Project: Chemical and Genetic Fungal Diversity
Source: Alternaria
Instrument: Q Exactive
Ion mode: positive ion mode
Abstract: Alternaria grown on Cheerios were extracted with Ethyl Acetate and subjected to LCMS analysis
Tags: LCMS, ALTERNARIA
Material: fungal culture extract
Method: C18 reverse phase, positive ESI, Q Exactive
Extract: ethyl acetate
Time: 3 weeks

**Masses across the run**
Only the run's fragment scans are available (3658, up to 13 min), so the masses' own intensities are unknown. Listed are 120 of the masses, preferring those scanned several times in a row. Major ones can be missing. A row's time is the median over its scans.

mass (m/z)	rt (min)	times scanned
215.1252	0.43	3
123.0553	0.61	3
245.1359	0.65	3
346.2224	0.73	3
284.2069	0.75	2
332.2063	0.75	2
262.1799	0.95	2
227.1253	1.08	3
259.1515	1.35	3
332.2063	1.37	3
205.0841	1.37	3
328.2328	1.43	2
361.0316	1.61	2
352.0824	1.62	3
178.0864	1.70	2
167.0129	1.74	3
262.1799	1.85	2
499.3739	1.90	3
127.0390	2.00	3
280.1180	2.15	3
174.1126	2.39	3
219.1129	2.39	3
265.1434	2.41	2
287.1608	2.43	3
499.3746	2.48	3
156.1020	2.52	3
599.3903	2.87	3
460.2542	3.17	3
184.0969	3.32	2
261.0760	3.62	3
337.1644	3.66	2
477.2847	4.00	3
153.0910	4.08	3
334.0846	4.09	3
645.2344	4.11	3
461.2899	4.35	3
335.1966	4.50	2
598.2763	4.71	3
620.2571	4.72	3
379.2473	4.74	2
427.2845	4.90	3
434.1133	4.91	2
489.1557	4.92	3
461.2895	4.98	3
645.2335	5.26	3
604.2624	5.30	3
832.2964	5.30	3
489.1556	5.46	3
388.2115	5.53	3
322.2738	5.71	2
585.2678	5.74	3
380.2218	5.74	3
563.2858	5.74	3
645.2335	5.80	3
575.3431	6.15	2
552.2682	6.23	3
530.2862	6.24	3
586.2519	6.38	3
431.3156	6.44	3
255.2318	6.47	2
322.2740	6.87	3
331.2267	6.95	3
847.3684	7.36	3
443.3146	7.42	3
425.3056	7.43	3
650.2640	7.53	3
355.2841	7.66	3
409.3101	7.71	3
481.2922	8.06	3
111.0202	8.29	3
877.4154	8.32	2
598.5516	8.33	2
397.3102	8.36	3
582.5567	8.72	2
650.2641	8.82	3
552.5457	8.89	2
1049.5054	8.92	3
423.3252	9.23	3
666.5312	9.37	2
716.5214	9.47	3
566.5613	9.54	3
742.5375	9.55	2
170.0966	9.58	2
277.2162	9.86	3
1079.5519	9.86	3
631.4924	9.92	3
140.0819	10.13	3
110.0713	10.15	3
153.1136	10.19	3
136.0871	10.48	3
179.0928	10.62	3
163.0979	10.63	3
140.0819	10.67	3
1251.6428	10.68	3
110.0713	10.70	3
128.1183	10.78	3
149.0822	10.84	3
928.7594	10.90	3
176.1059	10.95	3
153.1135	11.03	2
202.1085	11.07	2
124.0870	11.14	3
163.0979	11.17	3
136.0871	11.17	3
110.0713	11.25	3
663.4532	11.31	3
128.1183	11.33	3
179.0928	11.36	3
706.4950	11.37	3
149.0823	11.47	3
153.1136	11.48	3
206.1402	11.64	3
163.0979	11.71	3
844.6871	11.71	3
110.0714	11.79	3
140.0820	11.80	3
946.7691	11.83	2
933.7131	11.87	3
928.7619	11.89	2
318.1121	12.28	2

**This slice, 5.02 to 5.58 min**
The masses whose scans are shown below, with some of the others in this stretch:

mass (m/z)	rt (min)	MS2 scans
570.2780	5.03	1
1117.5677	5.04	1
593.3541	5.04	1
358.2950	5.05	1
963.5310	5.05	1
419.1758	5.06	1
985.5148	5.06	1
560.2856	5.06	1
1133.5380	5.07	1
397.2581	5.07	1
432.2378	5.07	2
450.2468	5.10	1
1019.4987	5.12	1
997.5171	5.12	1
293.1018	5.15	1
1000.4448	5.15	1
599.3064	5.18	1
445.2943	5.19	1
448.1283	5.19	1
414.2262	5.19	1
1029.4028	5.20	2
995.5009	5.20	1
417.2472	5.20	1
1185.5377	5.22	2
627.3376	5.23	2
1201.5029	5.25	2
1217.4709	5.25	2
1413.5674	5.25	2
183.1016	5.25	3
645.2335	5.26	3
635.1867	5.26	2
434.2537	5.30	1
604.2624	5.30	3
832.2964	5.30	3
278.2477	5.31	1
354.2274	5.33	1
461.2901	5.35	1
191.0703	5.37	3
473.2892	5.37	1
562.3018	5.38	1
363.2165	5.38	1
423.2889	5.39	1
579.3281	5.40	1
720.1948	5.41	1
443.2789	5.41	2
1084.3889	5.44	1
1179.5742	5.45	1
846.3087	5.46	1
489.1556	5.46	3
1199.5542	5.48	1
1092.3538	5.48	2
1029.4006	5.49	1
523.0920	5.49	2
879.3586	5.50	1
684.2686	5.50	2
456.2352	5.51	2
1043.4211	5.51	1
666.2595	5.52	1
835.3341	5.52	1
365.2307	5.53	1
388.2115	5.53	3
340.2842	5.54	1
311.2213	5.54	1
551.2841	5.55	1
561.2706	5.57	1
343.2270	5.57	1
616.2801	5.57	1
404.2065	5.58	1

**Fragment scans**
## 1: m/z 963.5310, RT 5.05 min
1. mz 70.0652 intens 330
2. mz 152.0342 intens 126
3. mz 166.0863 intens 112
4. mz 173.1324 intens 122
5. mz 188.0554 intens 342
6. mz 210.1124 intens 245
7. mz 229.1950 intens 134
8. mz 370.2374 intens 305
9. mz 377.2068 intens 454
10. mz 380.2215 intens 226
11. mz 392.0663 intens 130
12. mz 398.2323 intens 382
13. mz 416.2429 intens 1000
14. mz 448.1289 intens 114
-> Small ions: 173.1324 C13H17+, 166.0863 C9H12NO2+, 70.0652 C4H8N+. Possible markers: 70.0652 (proline immonium). No confident formula. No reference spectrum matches.

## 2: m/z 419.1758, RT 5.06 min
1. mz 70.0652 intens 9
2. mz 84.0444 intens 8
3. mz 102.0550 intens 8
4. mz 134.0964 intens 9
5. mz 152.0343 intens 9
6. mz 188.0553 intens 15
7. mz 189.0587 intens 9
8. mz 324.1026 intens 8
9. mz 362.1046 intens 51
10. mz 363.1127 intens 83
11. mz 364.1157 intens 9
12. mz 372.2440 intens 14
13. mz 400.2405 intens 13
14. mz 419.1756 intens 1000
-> Precursor loses C4H8 to 363.1127. Small ions: 134.0964 C9H12N+, 102.0550 C4H8NO2+, 84.0444 C4H6NO+, 70.0652 C4H8N+. No confident formula. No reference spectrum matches.

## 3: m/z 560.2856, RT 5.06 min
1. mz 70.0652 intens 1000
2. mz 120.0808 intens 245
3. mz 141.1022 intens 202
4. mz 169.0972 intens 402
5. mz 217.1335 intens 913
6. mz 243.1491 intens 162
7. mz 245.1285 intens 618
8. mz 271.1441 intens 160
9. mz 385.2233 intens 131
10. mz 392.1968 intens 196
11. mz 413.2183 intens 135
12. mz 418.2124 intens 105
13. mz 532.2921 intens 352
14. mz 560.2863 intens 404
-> Precursor loses CO to 532.2921. Tentative composition C30H42NO9+. Another ion of the same compound would help confirm this.

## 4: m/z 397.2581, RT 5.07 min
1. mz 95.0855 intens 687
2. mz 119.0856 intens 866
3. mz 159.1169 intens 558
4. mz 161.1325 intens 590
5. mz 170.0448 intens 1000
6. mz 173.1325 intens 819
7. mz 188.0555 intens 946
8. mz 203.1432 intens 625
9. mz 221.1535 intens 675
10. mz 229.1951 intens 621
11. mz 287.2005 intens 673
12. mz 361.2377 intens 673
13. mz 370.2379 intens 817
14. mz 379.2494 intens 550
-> Precursor loses 2 H2O to 361.2377. Composition C22H37O6+; not identified further. A better scan would help confirm this. Estimated probability 0.92.

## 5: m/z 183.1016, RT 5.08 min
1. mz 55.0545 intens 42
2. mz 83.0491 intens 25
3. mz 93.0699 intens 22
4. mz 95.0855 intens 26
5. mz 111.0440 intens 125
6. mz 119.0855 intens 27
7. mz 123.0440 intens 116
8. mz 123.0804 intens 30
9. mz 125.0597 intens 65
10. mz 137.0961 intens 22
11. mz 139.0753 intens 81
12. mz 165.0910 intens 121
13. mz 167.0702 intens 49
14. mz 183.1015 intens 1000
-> Composition C10H15O3+; not identified further. Estimated probability 1.00.

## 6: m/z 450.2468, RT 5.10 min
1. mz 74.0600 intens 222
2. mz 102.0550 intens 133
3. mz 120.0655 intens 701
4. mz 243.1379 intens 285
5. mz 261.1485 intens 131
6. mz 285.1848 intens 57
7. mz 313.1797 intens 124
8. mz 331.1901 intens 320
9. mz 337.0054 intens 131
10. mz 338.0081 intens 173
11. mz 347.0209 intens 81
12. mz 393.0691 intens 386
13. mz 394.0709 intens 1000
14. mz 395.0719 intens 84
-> Likely formula C24H35NO7 ([M+H]+, ion C24H36NO7+). Estimated probability 0.91.

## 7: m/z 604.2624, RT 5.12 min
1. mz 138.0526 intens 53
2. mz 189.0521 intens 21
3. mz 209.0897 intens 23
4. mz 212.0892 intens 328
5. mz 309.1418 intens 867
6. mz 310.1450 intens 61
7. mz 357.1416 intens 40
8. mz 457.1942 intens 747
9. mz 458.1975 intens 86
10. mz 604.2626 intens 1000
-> Likely formula C31H39N3O8 ([M+Na]+, ion C31H39N3NaO8+). Estimated probability 0.78.

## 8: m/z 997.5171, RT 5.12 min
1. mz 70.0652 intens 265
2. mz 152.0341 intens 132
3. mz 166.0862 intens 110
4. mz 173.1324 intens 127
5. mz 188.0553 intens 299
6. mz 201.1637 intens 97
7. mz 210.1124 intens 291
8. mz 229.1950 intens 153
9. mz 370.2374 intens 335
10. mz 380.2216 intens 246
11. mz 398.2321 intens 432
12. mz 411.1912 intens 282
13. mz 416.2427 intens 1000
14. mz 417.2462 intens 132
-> Small ions: 173.1324 C13H17+, 70.0652 C4H8N+. Possible markers: 70.0652 (proline immonium). No confident formula. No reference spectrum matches.

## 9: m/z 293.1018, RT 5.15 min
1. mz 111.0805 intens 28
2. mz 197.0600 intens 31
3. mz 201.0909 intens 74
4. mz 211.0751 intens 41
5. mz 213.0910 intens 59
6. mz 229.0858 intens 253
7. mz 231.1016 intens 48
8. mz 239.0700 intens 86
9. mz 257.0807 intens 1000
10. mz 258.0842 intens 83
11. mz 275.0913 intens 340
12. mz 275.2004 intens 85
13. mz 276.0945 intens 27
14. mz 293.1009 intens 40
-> Formula C15H16O6, ion [M+H]+. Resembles Altenuene (COc1cc(O)c2c(c1)C1=CC(O)C(O)CC1(C)OC2=O) but not peak for peak; possibly an isomer. (Benzopyrans)

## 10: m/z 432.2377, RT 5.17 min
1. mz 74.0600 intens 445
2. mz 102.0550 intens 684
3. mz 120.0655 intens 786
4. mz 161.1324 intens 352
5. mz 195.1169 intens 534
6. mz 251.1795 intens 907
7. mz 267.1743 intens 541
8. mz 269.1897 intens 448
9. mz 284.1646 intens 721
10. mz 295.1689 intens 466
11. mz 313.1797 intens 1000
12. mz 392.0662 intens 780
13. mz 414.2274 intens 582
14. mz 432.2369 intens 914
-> Composition C24H34NO6+; not identified further. Estimated probability 0.98.

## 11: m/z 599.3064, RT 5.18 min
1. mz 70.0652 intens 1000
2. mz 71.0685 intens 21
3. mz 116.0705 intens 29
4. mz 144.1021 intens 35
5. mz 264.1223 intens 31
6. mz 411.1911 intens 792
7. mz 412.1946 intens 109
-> Likely formula C31H39N3O8 ([M+NH4]+, ion C31H43N4O8+). Another ion of the same compound would help confirm this. Estimated probability 0.70.

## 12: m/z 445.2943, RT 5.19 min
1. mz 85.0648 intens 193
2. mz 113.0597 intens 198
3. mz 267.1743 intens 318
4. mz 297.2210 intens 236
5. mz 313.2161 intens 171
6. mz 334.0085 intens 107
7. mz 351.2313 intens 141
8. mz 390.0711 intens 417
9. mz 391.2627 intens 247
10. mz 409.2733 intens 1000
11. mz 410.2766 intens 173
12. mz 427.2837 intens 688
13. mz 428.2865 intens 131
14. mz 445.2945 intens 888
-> Precursor loses H2O to 427.2837, 2 H2O to 409.2733, 3 H2O to 391.2627. Likely formula C27H40O5 ([M+H]+, ion C27H41O5+). Estimated probability 0.86.

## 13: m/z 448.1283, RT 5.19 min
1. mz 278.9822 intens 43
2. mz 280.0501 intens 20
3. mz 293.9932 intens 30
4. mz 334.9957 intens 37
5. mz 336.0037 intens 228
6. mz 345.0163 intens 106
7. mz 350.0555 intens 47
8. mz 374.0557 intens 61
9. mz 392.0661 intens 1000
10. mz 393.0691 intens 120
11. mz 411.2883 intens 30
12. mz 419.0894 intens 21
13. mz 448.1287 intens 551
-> Likely metal adduct ion. Estimated probability 0.50.

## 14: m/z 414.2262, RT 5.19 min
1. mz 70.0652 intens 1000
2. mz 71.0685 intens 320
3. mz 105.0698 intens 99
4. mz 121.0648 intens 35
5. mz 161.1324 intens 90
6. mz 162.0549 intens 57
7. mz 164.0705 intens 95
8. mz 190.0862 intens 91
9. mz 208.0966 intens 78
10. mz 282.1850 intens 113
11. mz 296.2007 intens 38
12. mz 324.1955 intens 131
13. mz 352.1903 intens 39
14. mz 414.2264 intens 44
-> Precursor loses C5H8O4 to 282.1850. Tentative composition C24H32NO5+. A better scan would help confirm this. Estimated probability 0.83.

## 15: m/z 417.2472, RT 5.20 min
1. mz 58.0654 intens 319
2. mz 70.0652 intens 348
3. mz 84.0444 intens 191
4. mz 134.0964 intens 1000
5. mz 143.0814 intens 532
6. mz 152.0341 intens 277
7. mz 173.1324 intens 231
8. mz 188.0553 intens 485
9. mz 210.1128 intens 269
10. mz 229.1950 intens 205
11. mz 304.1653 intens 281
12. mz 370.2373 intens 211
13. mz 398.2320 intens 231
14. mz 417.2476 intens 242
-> Small ions: 173.1324 C13H17+, 143.0814 C6H11N2O2+, 134.0964 C9H12N+, 70.0652 C4H8N+, 58.0654 C3H8N+. Possible markers: 70.0652 (proline immonium). Ranked ion formulas (unconfirmed): C20H34N4NaO4+, score 0.11. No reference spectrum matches.

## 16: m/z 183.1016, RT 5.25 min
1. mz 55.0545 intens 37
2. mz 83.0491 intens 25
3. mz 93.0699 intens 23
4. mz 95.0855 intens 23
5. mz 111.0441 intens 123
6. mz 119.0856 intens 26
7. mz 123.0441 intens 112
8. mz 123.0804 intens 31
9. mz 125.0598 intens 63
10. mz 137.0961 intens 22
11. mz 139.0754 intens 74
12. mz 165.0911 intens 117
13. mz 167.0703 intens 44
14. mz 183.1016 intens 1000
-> Likely formula C10H14O3 ([M+H]+, ion C10H15O3+). Estimated probability 0.86.

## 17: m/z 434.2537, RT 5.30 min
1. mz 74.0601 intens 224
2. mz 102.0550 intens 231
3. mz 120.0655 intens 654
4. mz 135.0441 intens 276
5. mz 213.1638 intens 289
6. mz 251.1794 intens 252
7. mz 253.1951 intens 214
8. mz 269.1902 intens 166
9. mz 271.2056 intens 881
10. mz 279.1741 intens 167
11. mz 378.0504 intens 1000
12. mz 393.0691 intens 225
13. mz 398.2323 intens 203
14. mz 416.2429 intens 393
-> Precursor loses H2O to 416.2429, 2 H2O to 398.2323. Likely formula C24H35NO6 ([M+H]+, ion C24H36NO6+). Estimated probability 0.80.

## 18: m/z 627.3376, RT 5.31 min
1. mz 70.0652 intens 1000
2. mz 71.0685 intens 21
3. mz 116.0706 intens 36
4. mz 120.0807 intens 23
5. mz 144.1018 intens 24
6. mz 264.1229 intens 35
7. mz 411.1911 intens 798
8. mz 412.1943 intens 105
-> Tentative composition C31H48N4NaO8+. Another ion of the same compound would help confirm this. Estimated probability 0.70.

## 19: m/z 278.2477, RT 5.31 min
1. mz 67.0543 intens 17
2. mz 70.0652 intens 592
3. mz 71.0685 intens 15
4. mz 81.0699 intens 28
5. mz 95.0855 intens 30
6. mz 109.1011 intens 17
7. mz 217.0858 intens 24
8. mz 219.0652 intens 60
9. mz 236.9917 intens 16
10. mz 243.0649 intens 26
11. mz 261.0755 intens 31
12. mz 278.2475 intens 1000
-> Likely formula C18H31NO ([M+H]+, ion C18H32NO+). Estimated probability 0.85.

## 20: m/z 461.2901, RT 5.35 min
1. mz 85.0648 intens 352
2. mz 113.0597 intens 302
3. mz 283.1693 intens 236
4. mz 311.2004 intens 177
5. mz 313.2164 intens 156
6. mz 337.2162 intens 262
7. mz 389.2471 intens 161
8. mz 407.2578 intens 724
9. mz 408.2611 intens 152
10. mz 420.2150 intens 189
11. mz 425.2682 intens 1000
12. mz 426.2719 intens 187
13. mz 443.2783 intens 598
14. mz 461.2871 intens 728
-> Composition C27H41O6+; not identified further. Estimated probability 1.00.

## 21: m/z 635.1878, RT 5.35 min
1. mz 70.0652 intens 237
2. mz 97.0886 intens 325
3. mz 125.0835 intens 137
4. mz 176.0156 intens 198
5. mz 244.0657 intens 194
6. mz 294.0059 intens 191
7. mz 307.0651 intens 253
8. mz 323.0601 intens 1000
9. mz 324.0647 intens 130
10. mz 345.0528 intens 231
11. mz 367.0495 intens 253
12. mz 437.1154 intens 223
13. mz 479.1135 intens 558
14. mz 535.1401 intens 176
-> Tentative composition C32H31N2O12+. Another ion of the same compound would help confirm this. Estimated probability 0.52.

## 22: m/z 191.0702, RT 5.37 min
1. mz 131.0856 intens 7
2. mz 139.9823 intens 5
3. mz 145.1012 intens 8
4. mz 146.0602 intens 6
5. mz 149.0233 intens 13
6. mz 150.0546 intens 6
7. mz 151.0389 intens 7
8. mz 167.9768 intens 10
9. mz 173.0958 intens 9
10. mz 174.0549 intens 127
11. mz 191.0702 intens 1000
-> Precursor loses C3H6 to 149.0233. Composition C11H11O3+; not identified further. A better scan would help confirm this.

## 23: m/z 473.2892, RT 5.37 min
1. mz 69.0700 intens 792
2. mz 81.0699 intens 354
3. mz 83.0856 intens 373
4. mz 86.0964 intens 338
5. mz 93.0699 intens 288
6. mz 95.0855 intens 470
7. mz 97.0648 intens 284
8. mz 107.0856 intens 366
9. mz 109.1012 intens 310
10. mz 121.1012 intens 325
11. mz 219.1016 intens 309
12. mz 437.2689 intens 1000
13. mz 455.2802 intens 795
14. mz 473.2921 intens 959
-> Precursor loses 2 H2O to 437.2689. Small ions: 107.0856 C8H11+, 95.0855 C7H11+, 83.0856 C6H11+, 81.0699 C6H9+, 69.0700 C5H9+. No confident formula. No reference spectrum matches.

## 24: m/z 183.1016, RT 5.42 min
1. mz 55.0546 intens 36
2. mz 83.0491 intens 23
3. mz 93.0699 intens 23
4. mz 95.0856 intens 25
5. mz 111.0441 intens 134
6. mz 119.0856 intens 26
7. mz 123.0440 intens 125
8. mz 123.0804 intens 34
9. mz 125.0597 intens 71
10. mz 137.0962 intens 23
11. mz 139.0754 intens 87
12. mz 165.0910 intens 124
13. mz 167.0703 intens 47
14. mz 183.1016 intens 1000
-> Likely formula C10H14O3 ([M+H]+, ion C10H15O3+). Estimated probability 0.86.

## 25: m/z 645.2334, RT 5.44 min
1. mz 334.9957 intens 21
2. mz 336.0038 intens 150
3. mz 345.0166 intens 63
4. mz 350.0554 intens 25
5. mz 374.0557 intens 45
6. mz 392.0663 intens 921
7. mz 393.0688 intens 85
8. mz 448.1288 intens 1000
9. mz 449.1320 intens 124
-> Tentative composition C33H39O13+. The selected precursor is its M+2 isotope peak.

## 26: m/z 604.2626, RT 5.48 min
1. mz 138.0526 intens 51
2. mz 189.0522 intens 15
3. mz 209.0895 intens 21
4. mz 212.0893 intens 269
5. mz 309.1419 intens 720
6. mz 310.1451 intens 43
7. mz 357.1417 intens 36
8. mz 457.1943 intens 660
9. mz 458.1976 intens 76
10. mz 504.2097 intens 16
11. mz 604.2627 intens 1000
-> Likely formula C31H39N3O8 ([M+Na]+, ion C31H39N3NaO8+). Estimated probability 0.78.

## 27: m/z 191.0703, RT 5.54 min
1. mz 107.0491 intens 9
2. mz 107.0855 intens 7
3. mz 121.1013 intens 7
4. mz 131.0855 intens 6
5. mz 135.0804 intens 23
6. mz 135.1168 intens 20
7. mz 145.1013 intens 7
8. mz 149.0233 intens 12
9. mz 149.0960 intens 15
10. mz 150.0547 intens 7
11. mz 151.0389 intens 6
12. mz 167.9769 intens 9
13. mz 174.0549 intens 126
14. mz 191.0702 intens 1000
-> Reads as calcium adduct ion (CaC5H15N2O3+). Estimated probability 0.74.

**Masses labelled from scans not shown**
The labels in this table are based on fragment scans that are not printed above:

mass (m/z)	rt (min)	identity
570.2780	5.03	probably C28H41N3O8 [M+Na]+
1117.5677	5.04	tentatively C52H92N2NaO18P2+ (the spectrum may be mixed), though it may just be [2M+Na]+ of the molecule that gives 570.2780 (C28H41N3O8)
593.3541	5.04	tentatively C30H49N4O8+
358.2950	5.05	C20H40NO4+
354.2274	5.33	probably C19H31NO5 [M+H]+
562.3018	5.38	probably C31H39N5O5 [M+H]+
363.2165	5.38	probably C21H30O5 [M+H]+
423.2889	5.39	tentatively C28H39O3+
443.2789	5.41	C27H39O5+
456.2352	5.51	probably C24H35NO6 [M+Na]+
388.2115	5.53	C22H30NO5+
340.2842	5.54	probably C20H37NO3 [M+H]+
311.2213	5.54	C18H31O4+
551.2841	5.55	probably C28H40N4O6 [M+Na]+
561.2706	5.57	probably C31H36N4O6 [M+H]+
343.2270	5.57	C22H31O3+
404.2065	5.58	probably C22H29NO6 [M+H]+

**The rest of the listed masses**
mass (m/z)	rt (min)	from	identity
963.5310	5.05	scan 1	not assigned
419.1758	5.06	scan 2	not assigned
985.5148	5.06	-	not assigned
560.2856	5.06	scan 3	tentatively C30H42NO9+
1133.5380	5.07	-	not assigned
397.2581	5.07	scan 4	probably C22H37O6+
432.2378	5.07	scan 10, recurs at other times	C24H34NO6+ (perhaps background, or a peak's tail)
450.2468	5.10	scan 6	probably C24H35NO7 [M+H]+
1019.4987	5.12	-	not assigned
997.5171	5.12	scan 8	not assigned
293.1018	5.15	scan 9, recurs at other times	tentatively Altenuene or an isomer, C15H16O6 [M+H]+ (perhaps background, or a peak's tail)
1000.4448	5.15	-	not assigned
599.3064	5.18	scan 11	probably C31H39N3O8 [M+NH4]+
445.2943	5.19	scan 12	probably C27H40O5 [M+H]+
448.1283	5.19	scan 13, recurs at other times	probably a metal adduct ion (perhaps background, or a peak's tail)
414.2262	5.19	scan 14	tentatively C24H32NO5+
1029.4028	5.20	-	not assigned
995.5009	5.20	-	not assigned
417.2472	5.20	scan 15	not assigned
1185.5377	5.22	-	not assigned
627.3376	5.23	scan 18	tentatively C31H48N4NaO8+
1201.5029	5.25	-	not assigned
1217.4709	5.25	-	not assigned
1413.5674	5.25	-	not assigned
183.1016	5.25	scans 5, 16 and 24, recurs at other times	probably C10H14O3 [M+H]+ (perhaps background, or a peak's tail)
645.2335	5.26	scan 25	perhaps an isotope peak of C33H39O13+
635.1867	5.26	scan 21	tentatively C32H31N2O12+
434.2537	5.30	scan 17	probably C24H35NO6 [M+H]+
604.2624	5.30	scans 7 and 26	probably C31H39N3O8 [M+Na]+
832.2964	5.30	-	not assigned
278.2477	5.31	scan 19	probably C18H31NO [M+H]+
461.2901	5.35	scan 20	C27H41O6+
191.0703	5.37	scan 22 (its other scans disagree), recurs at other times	probably C11H11O3+ (perhaps background, or a peak's tail)
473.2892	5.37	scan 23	not assigned
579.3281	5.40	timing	probably [M+NH4]+ of the molecule that gives 562.3018 (C31H39N5O5)
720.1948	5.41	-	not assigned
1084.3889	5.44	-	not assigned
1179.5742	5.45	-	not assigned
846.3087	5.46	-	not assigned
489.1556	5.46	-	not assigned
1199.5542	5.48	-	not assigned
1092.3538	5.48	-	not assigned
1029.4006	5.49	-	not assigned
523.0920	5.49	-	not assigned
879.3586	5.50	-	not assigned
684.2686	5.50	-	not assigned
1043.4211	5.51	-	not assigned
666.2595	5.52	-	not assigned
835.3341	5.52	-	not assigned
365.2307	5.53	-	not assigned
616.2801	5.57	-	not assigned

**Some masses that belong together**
- At 5.38 min, 2 masses probably come from one molecule, C31H39N5O5: 562.3018 [M+H]+ and 579.3281 [M+NH4]+.